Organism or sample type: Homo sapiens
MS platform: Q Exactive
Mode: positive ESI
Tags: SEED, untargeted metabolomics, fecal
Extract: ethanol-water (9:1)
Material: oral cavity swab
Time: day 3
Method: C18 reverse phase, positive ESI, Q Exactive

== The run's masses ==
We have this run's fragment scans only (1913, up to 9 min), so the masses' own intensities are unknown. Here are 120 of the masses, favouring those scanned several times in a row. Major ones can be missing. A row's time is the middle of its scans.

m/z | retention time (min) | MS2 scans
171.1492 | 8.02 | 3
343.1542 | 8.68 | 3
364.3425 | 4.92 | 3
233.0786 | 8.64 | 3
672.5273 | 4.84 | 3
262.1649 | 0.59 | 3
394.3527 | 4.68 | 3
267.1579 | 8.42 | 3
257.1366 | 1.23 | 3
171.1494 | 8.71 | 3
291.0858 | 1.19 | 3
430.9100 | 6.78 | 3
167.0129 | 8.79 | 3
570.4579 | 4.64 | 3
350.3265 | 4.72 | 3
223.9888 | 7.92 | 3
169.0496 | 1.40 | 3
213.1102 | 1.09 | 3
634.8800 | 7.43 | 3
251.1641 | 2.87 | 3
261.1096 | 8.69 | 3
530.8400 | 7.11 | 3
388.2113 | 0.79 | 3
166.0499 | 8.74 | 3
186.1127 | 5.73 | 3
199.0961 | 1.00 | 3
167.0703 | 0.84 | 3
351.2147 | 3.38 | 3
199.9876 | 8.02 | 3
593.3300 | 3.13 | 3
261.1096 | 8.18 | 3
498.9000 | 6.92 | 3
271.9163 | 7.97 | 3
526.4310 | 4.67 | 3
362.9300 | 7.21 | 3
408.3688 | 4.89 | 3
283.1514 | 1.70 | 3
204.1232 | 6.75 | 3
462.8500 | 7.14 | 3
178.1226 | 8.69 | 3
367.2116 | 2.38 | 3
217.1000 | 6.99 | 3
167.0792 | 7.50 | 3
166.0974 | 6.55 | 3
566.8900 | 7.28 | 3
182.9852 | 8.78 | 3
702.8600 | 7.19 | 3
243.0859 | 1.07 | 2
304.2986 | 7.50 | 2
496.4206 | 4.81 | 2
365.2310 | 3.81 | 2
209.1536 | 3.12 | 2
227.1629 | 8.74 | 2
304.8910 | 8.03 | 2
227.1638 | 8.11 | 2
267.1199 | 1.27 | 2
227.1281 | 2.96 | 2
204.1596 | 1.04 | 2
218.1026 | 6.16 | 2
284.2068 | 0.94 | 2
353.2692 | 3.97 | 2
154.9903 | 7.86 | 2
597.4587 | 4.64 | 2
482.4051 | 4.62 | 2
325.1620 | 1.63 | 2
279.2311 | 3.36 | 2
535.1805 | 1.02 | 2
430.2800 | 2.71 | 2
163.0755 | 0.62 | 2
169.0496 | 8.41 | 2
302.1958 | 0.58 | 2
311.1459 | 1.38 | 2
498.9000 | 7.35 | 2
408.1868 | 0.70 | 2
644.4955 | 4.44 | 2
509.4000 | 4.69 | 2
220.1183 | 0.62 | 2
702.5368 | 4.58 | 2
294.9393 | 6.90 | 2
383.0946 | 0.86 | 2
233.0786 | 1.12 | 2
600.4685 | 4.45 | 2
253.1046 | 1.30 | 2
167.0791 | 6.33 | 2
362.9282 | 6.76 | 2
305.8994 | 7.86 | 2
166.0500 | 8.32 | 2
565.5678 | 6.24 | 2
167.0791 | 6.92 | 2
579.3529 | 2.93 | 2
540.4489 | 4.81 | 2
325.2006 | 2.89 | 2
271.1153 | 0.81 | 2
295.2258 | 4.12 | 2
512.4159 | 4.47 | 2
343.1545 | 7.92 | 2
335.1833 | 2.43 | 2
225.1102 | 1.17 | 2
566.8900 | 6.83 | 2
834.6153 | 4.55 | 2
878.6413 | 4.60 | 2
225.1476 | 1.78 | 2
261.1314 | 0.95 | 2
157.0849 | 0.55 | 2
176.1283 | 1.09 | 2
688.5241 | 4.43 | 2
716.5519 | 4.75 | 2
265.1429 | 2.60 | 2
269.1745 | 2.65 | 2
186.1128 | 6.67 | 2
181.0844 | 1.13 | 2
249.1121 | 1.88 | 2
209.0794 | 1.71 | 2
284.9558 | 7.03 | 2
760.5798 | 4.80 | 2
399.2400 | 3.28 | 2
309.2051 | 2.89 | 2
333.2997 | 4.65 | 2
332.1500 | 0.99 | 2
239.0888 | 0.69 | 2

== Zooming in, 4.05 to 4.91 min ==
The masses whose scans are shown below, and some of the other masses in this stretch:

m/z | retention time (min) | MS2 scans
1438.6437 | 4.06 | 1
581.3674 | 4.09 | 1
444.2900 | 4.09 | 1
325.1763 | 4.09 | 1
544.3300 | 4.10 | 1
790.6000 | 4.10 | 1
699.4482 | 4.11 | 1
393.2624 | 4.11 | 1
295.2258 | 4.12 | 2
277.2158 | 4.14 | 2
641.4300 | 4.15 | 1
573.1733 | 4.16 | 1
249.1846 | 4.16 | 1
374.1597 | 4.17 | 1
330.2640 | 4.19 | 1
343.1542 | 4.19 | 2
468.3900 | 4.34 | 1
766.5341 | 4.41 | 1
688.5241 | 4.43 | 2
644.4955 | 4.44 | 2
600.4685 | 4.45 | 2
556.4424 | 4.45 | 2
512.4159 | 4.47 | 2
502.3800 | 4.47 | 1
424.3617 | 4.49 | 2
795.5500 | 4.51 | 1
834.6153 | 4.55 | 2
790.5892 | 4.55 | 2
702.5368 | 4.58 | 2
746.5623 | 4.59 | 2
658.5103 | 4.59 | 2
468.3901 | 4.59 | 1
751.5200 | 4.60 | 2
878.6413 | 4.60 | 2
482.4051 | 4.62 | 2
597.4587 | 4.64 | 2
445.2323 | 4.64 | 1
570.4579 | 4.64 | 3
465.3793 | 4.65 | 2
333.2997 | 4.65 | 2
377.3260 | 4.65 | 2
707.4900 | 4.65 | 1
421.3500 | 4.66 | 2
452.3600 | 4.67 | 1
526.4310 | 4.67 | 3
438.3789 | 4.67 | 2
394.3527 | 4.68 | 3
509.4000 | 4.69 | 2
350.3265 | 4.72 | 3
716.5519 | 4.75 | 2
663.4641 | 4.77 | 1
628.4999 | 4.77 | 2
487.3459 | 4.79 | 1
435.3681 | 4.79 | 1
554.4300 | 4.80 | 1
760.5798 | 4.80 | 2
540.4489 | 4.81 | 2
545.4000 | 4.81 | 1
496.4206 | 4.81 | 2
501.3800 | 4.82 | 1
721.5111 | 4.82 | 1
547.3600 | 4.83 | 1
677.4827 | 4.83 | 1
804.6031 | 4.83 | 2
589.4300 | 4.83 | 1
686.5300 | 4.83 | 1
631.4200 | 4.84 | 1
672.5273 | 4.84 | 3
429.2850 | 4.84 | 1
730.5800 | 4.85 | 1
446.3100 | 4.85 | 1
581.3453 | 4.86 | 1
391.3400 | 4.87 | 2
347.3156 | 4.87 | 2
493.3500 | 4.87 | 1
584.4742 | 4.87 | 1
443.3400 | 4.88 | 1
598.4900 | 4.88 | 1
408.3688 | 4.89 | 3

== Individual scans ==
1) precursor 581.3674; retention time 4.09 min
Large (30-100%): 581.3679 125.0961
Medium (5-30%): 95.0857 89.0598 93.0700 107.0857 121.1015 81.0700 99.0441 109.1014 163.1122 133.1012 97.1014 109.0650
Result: C30H54NaO9+; most likely C30H54O9 as [M+Na]+. No structure assigned. This ion alone may not settle the call.
Annotated peaks:
- 581.3679: C30H54NaO9+ (precursor)
- 163.1122: C11H15O+
- 133.1012: C10H13+
- 109.1014: C8H13+
- 109.0650: C7H9O+
- 107.0857: C8H11+
- 99.0441: C5H7O2+
- 97.1014: C7H13+
- 95.0857: C7H11+
- 93.0700: C7H9+
- 89.0598: C4H9O2+
- 81.0700: C6H9+

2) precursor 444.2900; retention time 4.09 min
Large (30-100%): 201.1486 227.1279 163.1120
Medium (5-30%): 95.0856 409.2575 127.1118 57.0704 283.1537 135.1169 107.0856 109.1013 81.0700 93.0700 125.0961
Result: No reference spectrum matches. Formula: undetermined. By mass alone: 135.1169 C10H15+, 109.1013 C8H13+, 107.0856 C8H11+, 95.0856 C7H11+, 93.0700 C7H9+, 81.0700 C6H9+, 57.0704 C4H9+.

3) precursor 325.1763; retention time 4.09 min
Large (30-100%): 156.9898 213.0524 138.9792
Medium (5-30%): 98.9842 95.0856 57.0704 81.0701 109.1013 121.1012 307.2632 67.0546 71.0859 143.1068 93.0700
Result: C14H30O6P+; most likely C14H29O6P as [M+H]+. No structure assigned.
Annotated peaks:
- 213.0524: C6H14O6P+
- 156.9898: C2H6O6P+
- 143.1068: C8H15O2+
- 138.9792: C2H4O5P+
- 109.1013: C8H13+
- 98.9842: H4O4P+
- 95.0856: C7H11+
- 93.0700: C7H9+
- 81.0701: C6H9+
- 71.0859: C5H11+
- 67.0546: C5H7+
- 57.0704: C4H9+

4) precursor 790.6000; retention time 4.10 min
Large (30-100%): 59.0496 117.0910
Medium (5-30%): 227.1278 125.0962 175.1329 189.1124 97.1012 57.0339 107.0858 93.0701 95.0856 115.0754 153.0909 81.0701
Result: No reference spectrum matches. Formula: undetermined. By mass alone: 107.0858 C8H11+, 97.1012 C7H13+, 95.0856 C7H11+, 93.0701 C7H9+, 81.0701 C6H9+, 59.0496 C3H7O+, 57.0339 C3H5O+.

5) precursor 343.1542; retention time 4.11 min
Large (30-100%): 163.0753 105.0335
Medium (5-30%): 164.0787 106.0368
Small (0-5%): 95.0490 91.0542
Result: [M+H]+ of C20H22O5; best candidate, uncertain: Di(propylene glycol) dibenzoate, CC(COCC(C)OC(=O)c1ccccc1)OC(=O)c1ccccc1.
Annotated peaks:
- 163.0753: C10H11O2+
- 105.0335: C7H5O+
Structure candidates for C20H22O5 [M+H]+, most likely first:
- Di(propylene glycol) dibenzoate, CC(COCC(C)OC(=O)c1ccccc1)OC(=O)c1ccccc1 0.61
- 2-(2-benzoyloxypropoxy)propyl benzoate, CC(COC(=O)c1ccccc1)OCC(C)OC(=O)c1ccccc1 0.11
- 3-(3-benzoyloxypropoxy)propyl benzoate, O=C(OCCCOCCCOC(=O)c1ccccc1)c1ccccc1 0.10
- 2-(1-benzoyloxypropan-2-yloxy)propyl benzoate, CC(COC(=O)c1ccccc1)OC(C)COC(=O)c1ccccc1 0.09
- not listed 0.09

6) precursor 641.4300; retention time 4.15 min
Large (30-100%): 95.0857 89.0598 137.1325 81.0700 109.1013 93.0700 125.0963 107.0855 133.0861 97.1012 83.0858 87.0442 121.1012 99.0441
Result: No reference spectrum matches. Formula: undetermined. By mass alone: 137.1325 C10H17+, 109.1013 C8H13+, 107.0855 C8H11+, 97.1012 C7H13+, 95.0857 C7H11+, 93.0700 C7H9+, 89.0598 C4H9O2+, 87.0442 C4H7O2+, 83.0858 C6H11+, 81.0700 C6H9+. Often a marker: 89.0598 (polyethylene glycol unit); isomers are possible.

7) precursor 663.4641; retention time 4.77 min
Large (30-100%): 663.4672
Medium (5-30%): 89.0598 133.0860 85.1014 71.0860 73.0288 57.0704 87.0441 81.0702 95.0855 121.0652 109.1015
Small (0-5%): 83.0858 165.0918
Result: C33H68NaO11+; most likely C33H68O11 as [M+Na]+. No structure assigned. This ion alone may not settle the call.
Annotated peaks:
- 663.4672: C33H68NaO11+ (precursor)
- 165.0918: C10H13O2+
- 133.0860: C6H13O3+
- 121.0652: C8H9O+
- 109.1015: C8H13+
- 95.0855: C7H11+
- 89.0598: C4H9O2+
- 87.0441: C4H7O2+
- 85.1014: C6H13+
- 83.0858: C6H11+
- 81.0702: C6H9+
- 73.0288: C3H5O2+
- 71.0860: C5H11+
- 57.0704: C4H9+

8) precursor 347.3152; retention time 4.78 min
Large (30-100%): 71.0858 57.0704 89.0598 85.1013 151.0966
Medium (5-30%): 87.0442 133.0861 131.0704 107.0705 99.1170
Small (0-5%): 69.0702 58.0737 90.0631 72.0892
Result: Tentatively 2-[2-(2-tetradecoxyethoxy)ethoxy]ethanol, CCCCCCCCCCCCCCOCCOCCOCCO or a related isomer (C20H42O4, [M+H]+).
Annotated peaks:
- 151.0966: C6H15O4+
- 131.0704: C6H11O3+
- 107.0705: C4H11O3+
- 99.1170: C7H15+
- 87.0442: C4H7O2+
- 85.1013: C6H13+
- 71.0858: C5H11+
- 69.0702: C5H9+
- 57.0704: C4H9+

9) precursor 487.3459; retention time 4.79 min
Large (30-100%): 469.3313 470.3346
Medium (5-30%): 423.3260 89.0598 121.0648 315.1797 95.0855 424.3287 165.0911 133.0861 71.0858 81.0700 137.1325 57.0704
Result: Ion formula probably C26H48NO7+. What was isolated is the M+1 isotope of that ion.

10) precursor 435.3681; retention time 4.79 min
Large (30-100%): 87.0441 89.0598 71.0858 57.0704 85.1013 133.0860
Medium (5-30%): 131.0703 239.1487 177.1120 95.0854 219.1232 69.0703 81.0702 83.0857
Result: Tentatively CCCCCCCCCCCCCCOCCOCCOCCOCCOCCO or a related isomer (C24H50O6, [M+H]+).
Annotated peaks:
- 239.1487: C10H23O6+
- 219.1232: C10H19O5+
- 131.0703: C6H11O3+
- 95.0854: C7H11+
- 87.0441: C4H7O2+
- 85.1013: C6H13+
- 83.0857: C6H11+
- 81.0702: C6H9+
- 71.0858: C5H11+
- 69.0703: C5H9+
- 57.0704: C4H9+

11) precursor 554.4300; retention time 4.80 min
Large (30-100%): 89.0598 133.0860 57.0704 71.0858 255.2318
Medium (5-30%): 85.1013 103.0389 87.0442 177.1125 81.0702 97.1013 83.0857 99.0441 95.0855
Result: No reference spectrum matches. Formula: undetermined. By mass alone: 103.0389 C4H7O3+, 97.1013 C7H13+, 95.0855 C7H11+, 89.0598 C4H9O2+, 87.0442 C4H7O2+, 85.1013 C6H13+, 83.0857 C6H11+, 81.0702 C6H9+, 71.0858 C5H11+, 57.0704 C4H9+. Often a marker: 89.0598 (polyethylene glycol unit); isomers are possible.

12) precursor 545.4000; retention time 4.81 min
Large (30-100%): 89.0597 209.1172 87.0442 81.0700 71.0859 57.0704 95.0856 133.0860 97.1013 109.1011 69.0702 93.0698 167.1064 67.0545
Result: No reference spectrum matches. Formula: undetermined. By mass alone: 109.1011 C8H13+, 97.1013 C7H13+, 95.0856 C7H11+, 93.0698 C7H9+, 89.0597 C4H9O2+, 87.0442 C4H7O2+, 81.0700 C6H9+, 71.0859 C5H11+, 69.0702 C5H9+, 67.0545 C5H7+, 57.0704 C4H9+. Often a marker: 89.0597 (polyethylene glycol unit); isomers are possible.

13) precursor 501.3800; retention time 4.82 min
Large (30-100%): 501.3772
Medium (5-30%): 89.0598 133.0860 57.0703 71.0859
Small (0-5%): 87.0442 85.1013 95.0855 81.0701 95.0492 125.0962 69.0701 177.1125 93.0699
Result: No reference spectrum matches. Formula: undetermined. By mass alone: 95.0855 C7H11+, 93.0699 C7H9+, 89.0598 C4H9O2+, 87.0442 C4H7O2+, 85.1013 C6H13+, 81.0701 C6H9+, 71.0859 C5H11+, 69.0701 C5H9+, 57.0703 C4H9+. Often a marker: 89.0598 (polyethylene glycol unit); isomers are possible.

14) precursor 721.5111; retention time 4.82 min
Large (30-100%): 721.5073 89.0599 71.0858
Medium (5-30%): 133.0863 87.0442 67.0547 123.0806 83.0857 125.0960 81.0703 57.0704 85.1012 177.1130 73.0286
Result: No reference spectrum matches. Candidate ion formulas, none certain: C38H73O12+ 0.22. By mass alone: 89.0599 C4H9O2+, 87.0442 C4H7O2+, 85.1012 C6H13+, 83.0857 C6H11+, 81.0703 C6H9+, 73.0286 C3H5O2+, 71.0858 C5H11+, 67.0547 C5H7+, 57.0704 C4H9+. Often a marker: 89.0599 (polyethylene glycol unit); isomers are possible.

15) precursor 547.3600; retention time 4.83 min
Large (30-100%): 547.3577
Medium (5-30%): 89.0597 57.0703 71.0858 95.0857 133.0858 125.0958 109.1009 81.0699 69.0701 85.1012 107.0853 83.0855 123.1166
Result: C30H52NaO7+; most likely C30H52O7 as [M+Na]+. No structure assigned. This scan alone may not settle the call.
Annotated peaks:
- 547.3577: C30H52NaO7+ (precursor)
- 123.1166: C9H15+
- 109.1009: C8H13+
- 107.0853: C8H11+
- 95.0857: C7H11+
- 85.1012: C6H13+
- 83.0855: C6H11+
- 81.0699: C6H9+
- 71.0858: C5H11+
- 69.0701: C5H9+
- 57.0703: C4H9+

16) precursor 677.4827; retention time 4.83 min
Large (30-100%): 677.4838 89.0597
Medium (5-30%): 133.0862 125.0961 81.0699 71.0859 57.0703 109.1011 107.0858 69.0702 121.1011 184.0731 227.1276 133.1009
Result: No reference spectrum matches. Candidate ion formulas, none certain: C36H69O11+ 0.32. By mass alone: 133.1009 C10H13+, 109.1011 C8H13+, 107.0858 C8H11+, 89.0597 C4H9O2+, 81.0699 C6H9+, 71.0859 C5H11+, 69.0702 C5H9+, 57.0703 C4H9+. Often a marker: 89.0597 (polyethylene glycol unit); isomers are possible.

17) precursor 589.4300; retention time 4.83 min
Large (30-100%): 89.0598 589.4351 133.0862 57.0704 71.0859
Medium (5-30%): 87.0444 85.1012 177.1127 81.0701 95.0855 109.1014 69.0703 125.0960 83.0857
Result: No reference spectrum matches. Candidate ion formulas, none certain: C32H61O9+ 0.44. By mass alone: 109.1014 C8H13+, 95.0855 C7H11+, 89.0598 C4H9O2+, 87.0444 C4H7O2+, 85.1012 C6H13+, 83.0857 C6H11+, 81.0701 C6H9+, 71.0859 C5H11+, 69.0703 C5H9+, 57.0704 C4H9+. Often a marker: 89.0598 (polyethylene glycol unit); isomers are possible.

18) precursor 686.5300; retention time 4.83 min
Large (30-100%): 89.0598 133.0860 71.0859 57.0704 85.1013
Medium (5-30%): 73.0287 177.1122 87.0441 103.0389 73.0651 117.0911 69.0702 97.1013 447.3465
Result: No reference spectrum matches. Formula: undetermined. By mass alone: 103.0389 C4H7O3+, 97.1013 C7H13+, 89.0598 C4H9O2+, 87.0441 C4H7O2+, 85.1013 C6H13+, 73.0287 C3H5O2+, 71.0859 C5H11+, 69.0702 C5H9+, 57.0704 C4H9+. Often a marker: 89.0598 (polyethylene glycol unit); isomers are possible.

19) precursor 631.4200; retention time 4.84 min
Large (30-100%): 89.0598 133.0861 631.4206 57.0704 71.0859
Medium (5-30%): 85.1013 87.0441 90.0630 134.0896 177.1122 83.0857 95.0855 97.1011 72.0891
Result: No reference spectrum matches. Candidate ion formulas, none certain: C37H59O8+ 0.27. By mass alone: 97.1011 C7H13+, 95.0855 C7H11+, 89.0598 C4H9O2+, 87.0441 C4H7O2+, 85.1013 C6H13+, 83.0857 C6H11+, 71.0859 C5H11+, 57.0704 C4H9+. Often a marker: 89.0598 (polyethylene glycol unit); isomers are possible.

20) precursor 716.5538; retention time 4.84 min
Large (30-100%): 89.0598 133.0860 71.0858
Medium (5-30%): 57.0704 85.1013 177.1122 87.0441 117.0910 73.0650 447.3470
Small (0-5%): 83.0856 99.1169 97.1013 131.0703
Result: Tentatively CCCCCCCCCCCCCCOCCOCCOCCOCCOCCOCCOCCOCCOCCOCCOCCO or a related isomer (C36H74O12, [M+NH4]+).
Annotated peaks:
- 177.1122: C8H17O4+
- 133.0860: C6H13O3+
- 117.0910: C6H13O2+
- 89.0598: C4H9O2+
- 87.0441: C4H7O2+
- 85.1013: C6H13+
- 73.0650: C4H9O+
- 71.0858: C5H11+
- 57.0704: C4H9+

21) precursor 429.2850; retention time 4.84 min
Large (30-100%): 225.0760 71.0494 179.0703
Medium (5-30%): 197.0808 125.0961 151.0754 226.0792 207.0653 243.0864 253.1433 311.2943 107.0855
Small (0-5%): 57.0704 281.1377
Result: C23H41O7+; most likely C23H40O7 as [M+H]+. No structure assigned.
Annotated peaks:
- 311.2943: C20H39O2+
- 253.1433: C14H21O4+
- 243.0864: C11H15O6+
- 225.0760: C11H13O5+
- 207.0653: C11H11O4+
- 197.0808: C10H13O4+
- 179.0703: C10H11O3+
- 151.0754: C9H11O2+
- 107.0855: C8H11+
- 71.0494: C4H7O+
- 57.0704: C4H9+

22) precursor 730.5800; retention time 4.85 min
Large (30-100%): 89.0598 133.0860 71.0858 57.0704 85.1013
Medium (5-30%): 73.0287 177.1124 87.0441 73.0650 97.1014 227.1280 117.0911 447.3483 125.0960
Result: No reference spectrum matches. Candidate ion formulas, none certain: C41H80NO9+ 0.32. By mass alone: 97.1014 C7H13+, 89.0598 C4H9O2+, 87.0441 C4H7O2+, 85.1013 C6H13+, 73.0287 C3H5O2+, 71.0858 C5H11+, 57.0704 C4H9+. Often a marker: 89.0598 (polyethylene glycol unit); isomers are possible.

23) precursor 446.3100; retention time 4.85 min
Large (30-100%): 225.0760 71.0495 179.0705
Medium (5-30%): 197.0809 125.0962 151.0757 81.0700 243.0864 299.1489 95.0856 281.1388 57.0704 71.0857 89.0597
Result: Appears at about the same time as scan 21, and together they fit one molecule, C23H40O7, as [M+H]+ there and [M+NH4]+ here. The ion is then C23H44NO7+.
Annotated peaks:
- 243.0864: C11H15O6+
- 225.0760: C11H13O5+
- 197.0809: C10H13O4+
- 179.0705: C10H11O3+
- 151.0757: C9H11O2+
- 95.0856: C7H11+
- 89.0597: C4H9O2+
- 81.0700: C6H9+
- 71.0857: C5H11+
- 71.0495: C4H7O+
- 57.0704: C4H9+

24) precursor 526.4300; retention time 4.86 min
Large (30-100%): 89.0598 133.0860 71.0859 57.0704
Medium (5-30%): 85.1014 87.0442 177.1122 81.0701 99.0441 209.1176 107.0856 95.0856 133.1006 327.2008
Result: C27H60NO8+; most likely C27H56O8 as [M+NH4]+. No structure assigned. Class: Organooxygen compounds.
Annotated peaks:
- 327.2008: C14H31O8+
- 209.1176: C12H17O3+
- 133.1006: C10H13+
- 107.0856: C8H11+
- 99.0441: C5H7O2+
- 95.0856: C7H11+
- 87.0442: C4H7O2+
- 85.1014: C6H13+
- 81.0701: C6H9+
- 71.0859: C5H11+
- 57.0704: C4H9+
Structure candidates for C27H56O8 [M+NH4]+, most likely first:
- CCCCCCCCCCCCCOCCOCCOCCOCCOCCOCCOCCO 0.26
- CC(C)CCCCCCCCCCOCCOCCOCCOCCOCCOCCOCCO 0.10
- not listed 0.64

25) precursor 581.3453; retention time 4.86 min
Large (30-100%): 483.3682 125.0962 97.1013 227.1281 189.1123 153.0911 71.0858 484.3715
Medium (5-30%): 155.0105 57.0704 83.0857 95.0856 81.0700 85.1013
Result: Probably PA 25:1;O2, C28H53O10P, as [M+H]+.
Annotated peaks:
- 483.3682: C28H51O6+
- 227.1281: C12H19O4+
- 189.1123: C9H17O4+
- 155.0105: C3H8O5P+
- 153.0911: C9H13O2+
- 97.1013: C7H13+
- 95.0856: C7H11+
- 85.1013: C6H13+
- 83.0857: C6H11+
- 81.0700: C6H9+
- 71.0858: C5H11+
- 57.0704: C4H9+

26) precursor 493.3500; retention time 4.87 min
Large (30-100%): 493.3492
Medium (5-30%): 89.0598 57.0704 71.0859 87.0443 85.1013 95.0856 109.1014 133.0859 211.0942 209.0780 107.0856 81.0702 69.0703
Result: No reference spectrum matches. Candidate ion formulas, none certain: C27H50NaO6+ 0.18. By mass alone: 109.1014 C8H13+, 107.0856 C8H11+, 95.0856 C7H11+, 89.0598 C4H9O2+, 87.0443 C4H7O2+, 85.1013 C6H13+, 81.0702 C6H9+, 71.0859 C5H11+, 69.0703 C5H9+, 57.0704 C4H9+. Often a marker: 89.0598 (polyethylene glycol unit); isomers are possible.

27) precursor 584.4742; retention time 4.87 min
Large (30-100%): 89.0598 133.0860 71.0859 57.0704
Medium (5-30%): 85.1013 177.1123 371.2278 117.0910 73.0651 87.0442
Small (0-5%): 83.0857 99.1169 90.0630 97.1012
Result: Tentatively CCCCCCCCCCCCCCOCCOCCOCCOCCOCCOCCOCCOCCO or a related isomer (C30H62O9, [M+NH4]+).
Annotated peaks:
- 371.2278: C16H35O9+
- 177.1123: C8H17O4+
- 133.0860: C6H13O3+
- 117.0910: C6H13O2+
- 89.0598: C4H9O2+
- 87.0442: C4H7O2+
- 85.1013: C6H13+
- 73.0651: C4H9O+
- 71.0859: C5H11+
- 57.0704: C4H9+

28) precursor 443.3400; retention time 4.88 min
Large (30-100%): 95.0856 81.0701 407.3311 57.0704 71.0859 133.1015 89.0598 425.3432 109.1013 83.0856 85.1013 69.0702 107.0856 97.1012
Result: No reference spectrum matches. Formula: undetermined. By mass alone: 133.1015 C10H13+, 109.1013 C8H13+, 107.0856 C8H11+, 97.1012 C7H13+, 95.0856 C7H11+, 89.0598 C4H9O2+, 85.1013 C6H13+, 83.0856 C6H11+, 81.0701 C6H9+, 71.0859 C5H11+, 69.0702 C5H9+, 57.0704 C4H9+. Often a marker: 89.0598 (polyethylene glycol unit); isomers are possible.

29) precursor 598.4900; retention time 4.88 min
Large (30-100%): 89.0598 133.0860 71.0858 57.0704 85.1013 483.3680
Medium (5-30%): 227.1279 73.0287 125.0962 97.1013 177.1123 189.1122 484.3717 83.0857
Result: Tentatively CCCCCCCCCCCCCCCOCCOCCOCCOCCOCCOCCOCCOCCO or a related isomer (C31H64O9, [M+NH4]+).
Annotated peaks:
- 227.1279: C12H19O4+
- 189.1122: C9H17O4+
- 97.1013: C7H13+
- 85.1013: C6H13+
- 83.0857: C6H11+
- 73.0287: C3H5O2+
- 71.0858: C5H11+
- 57.0704: C4H9+

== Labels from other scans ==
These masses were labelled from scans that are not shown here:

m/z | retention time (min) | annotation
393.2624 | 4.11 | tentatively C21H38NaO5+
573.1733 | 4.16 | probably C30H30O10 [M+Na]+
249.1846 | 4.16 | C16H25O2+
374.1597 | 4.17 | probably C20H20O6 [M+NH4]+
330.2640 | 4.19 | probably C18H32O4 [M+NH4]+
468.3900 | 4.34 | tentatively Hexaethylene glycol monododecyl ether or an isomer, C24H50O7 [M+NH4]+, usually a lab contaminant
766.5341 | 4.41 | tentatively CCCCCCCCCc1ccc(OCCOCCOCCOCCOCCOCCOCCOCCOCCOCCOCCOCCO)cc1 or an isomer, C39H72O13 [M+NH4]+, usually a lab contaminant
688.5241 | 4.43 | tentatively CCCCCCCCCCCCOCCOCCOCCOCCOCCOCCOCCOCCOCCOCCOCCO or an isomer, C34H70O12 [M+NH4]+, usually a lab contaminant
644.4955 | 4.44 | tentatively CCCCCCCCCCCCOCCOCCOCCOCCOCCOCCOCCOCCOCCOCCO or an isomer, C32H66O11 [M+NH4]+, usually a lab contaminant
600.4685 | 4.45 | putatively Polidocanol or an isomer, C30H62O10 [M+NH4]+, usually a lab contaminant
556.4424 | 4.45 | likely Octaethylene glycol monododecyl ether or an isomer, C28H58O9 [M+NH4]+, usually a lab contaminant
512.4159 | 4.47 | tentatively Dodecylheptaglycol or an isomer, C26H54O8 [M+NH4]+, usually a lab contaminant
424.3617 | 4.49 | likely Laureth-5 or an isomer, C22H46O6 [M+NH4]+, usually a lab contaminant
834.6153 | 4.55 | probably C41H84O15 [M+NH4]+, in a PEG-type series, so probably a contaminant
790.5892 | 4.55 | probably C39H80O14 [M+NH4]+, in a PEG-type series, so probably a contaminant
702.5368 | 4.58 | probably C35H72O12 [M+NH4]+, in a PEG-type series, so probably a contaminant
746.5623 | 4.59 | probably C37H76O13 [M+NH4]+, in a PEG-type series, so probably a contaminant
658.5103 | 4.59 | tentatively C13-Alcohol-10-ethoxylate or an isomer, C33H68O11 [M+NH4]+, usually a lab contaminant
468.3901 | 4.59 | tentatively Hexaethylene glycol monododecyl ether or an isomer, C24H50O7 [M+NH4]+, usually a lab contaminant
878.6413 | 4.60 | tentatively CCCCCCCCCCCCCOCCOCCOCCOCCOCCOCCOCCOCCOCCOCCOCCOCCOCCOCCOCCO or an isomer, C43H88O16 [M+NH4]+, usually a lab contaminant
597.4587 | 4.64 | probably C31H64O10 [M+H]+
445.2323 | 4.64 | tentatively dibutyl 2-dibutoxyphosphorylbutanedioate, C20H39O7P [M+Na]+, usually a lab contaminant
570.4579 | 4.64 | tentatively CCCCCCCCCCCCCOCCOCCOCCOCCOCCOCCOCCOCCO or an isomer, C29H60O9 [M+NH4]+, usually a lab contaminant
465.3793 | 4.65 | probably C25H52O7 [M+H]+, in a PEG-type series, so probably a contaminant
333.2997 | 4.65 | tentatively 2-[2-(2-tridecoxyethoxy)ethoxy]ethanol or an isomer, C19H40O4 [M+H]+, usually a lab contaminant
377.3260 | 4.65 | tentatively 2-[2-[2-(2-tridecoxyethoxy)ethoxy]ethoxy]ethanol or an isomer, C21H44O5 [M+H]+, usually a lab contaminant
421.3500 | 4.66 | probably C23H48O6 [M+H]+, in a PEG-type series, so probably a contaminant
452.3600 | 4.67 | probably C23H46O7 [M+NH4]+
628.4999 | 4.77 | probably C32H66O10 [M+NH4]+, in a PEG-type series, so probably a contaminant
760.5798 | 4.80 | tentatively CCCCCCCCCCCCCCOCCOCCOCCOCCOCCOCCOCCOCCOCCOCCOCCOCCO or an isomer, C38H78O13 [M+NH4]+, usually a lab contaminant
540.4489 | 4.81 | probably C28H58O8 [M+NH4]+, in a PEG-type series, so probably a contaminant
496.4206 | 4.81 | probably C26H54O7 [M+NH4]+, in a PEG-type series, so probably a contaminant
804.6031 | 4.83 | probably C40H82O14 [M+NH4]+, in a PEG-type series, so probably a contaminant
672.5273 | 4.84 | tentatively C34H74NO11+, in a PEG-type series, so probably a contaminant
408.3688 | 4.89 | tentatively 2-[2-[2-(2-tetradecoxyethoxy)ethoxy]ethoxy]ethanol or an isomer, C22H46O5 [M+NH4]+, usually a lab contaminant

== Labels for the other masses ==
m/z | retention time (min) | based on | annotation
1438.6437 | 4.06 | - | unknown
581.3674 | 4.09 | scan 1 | probably C30H54O9 [M+Na]+
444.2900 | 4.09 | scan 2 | unknown
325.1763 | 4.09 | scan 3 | probably C14H29O6P [M+H]+
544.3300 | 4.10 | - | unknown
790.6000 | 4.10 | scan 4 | unknown
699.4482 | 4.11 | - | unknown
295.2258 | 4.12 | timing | probably [M+H-H2O]+ of the molecule that gives 330.2640 (C18H32O4)
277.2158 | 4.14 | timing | probably [M+H-2H2O]+ of the molecule that gives 330.2640 (C18H32O4)
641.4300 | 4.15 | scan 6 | unknown
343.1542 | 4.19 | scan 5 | tentatively Di(propylene glycol) dibenzoate, C20H22O5 [M+H]+, usually a lab contaminant
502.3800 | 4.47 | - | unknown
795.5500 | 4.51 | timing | probably [M+Na]+ of the molecule that gives 790.5892 (C39H80O14), in a PEG-type series, so probably a contaminant
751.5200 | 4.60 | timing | probably [M+Na]+ of the molecule that gives 746.5623 (C37H76O13), in a PEG-type series, so probably a contaminant
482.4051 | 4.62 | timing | probably [M+NH4]+ of the molecule that gives 465.3793 (C25H52O7), in a PEG-type series, so probably a contaminant
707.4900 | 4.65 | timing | probably [M+Na]+ of the molecule that gives 702.5368 (C35H72O12), in a PEG-type series, so probably a contaminant
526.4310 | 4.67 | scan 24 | probably C27H56O8 [M+NH4]+, in a PEG-type series, so probably a contaminant
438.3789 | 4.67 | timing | probably [M+NH4]+ of the molecule that gives 421.3500 (C23H48O6), in a PEG-type series, so probably a contaminant
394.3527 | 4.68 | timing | probably [M+NH4]+ of the molecule that gives 377.3260 (C21H44O5), usually a lab contaminant
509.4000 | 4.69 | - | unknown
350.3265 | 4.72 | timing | probably [M+NH4]+ of the molecule that gives 333.2997 (tentatively 2-[2-(2-tridecoxyethoxy)ethoxy]ethanol or an isomer), usually a lab contaminant
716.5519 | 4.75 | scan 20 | tentatively CCCCCCCCCCCCCCOCCOCCOCCOCCOCCOCCOCCOCCOCCOCCOCCO or an isomer, C36H74O12 [M+NH4]+, usually a lab contaminant
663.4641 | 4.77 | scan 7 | probably C33H68O11 [M+Na]+
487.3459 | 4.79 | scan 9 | perhaps an isotope peak of C26H48NO7+
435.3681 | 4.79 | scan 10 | tentatively CCCCCCCCCCCCCCOCCOCCOCCOCCOCCO or an isomer, C24H50O6 [M+H]+, usually a lab contaminant
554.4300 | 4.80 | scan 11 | unknown
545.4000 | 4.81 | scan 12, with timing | probably [M+Na]+ of the molecule that gives 540.4489 (C28H58O8), in a PEG-type series, so probably a contaminant
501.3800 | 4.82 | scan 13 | unknown
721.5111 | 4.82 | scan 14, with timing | probably [M+Na]+ of the molecule that gives 716.5519 (C36H74O12), usually a lab contaminant
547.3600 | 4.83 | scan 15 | probably C30H52O7 [M+Na]+
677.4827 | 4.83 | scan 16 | unknown
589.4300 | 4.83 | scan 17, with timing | probably [M+Na]+ of the molecule that gives 584.4742 (tentatively CCCCCCCCCCCCCCOCCOCCOCCOCCOCCOCCOCCOCCO or an isomer), usually a lab contaminant
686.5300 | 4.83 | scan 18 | unknown
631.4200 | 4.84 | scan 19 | unknown
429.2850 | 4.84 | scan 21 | probably C23H40O7 [M+H]+
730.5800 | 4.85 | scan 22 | unknown
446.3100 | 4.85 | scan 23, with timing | probably [M+NH4]+ of the molecule that gives 429.2850 (C23H40O7)
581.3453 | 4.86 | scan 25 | likely PA 25:1;O2, C28H53O10P [M+H]+
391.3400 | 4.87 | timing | probably [M+H]+ of the molecule that gives 408.3688 (C22H46O5), usually a lab contaminant
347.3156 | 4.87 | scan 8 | tentatively 2-[2-(2-tetradecoxyethoxy)ethoxy]ethanol or an isomer, C20H42O4 [M+H]+, usually a lab contaminant
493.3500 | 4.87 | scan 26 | unknown
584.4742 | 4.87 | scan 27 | tentatively CCCCCCCCCCCCCCOCCOCCOCCOCCOCCOCCOCCOCCO or an isomer, C30H62O9 [M+NH4]+, usually a lab contaminant
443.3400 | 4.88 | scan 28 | unknown
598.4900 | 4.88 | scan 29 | tentatively CCCCCCCCCCCCCCCOCCOCCOCCOCCOCCOCCOCCOCCO or an isomer, C31H64O9 [M+NH4]+, usually a lab contaminant

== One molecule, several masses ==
- At 4.19 min, 3 masses probably come from one molecule, C18H32O4: 330.2640 [M+NH4]+, 295.2258 [M+H-H2O]+ and 277.2158 [M+H-2H2O]+.
- At 4.55 min, 2 masses probably come from one molecule, C39H80O14, in a PEG-type series, so probably a contaminant: 790.5892 [M+NH4]+ and 795.5500 [M+Na]+.
- At 4.58 min, 2 masses probably come from one molecule, C35H72O12, in a PEG-type series, so probably a contaminant: 702.5368 [M+NH4]+ and 707.4900 [M+Na]+.
- At 4.59 min, 2 masses probably come from one molecule, C37H76O13, in a PEG-type series, so probably a contaminant: 746.5623 [M+NH4]+ and 751.5200 [M+Na]+.
- At 4.65 min, 2 masses probably come from one molecule, C25H52O7, in a PEG-type series, so probably a contaminant: 465.3793 [M+H]+ and 482.4051 [M+NH4]+.
- At 4.65 min, 2 masses probably come from one molecule, tentatively 2-[2-(2-tridecoxyethoxy)ethoxy]ethanol or an isomer (C19H40O4), usually a lab contaminant: 333.2997 [M+H]+ and 350.3265 [M+NH4]+.
- At 4.65 min, 2 masses probably come from one molecule, tentatively 2-[2-[2-(2-tridecoxyethoxy)ethoxy]ethoxy]ethanol or an isomer (C21H44O5), usually a lab contaminant: 377.3260 [M+H]+ and 394.3527 [M+NH4]+.
- At 4.66 min, 2 masses probably come from one molecule, C23H48O6, in a PEG-type series, so probably a contaminant: 421.3500 [M+H]+ and 438.3789 [M+NH4]+.
- At 4.75 min, 2 masses probably come from one molecule, tentatively CCCCCCCCCCCCCCOCCOCCOCCOCCOCCOCCOCCOCCOCCOCCOCCO or an isomer (C36H74O12), usually a lab contaminant: 716.5519 [M+NH4]+ and 721.5111 [M+Na]+.
- At 4.81 min, 2 masses probably come from one molecule, C28H58O8, in a PEG-type series, so probably a contaminant: 540.4489 [M+NH4]+ and 545.4000 [M+Na]+.
- At 4.84 min, 2 masses probably come from one molecule, C23H40O7: 429.2850 [M+H]+ and 446.3100 [M+NH4]+.
- At 4.87 min, 2 masses probably come from one molecule, tentatively CCCCCCCCCCCCCCOCCOCCOCCOCCOCCOCCOCCOCCO or an isomer (C30H62O9), usually a lab contaminant: 584.4742 [M+NH4]+ and 589.4300 [M+Na]+.
- At 4.89 min, 2 masses probably come from one molecule, tentatively 2-[2-[2-(2-tetradecoxyethoxy)ethoxy]ethoxy]ethanol or an isomer (C22H46O5), usually a lab contaminant: 408.3688 [M+NH4]+ and 391.3400 [M+H]+.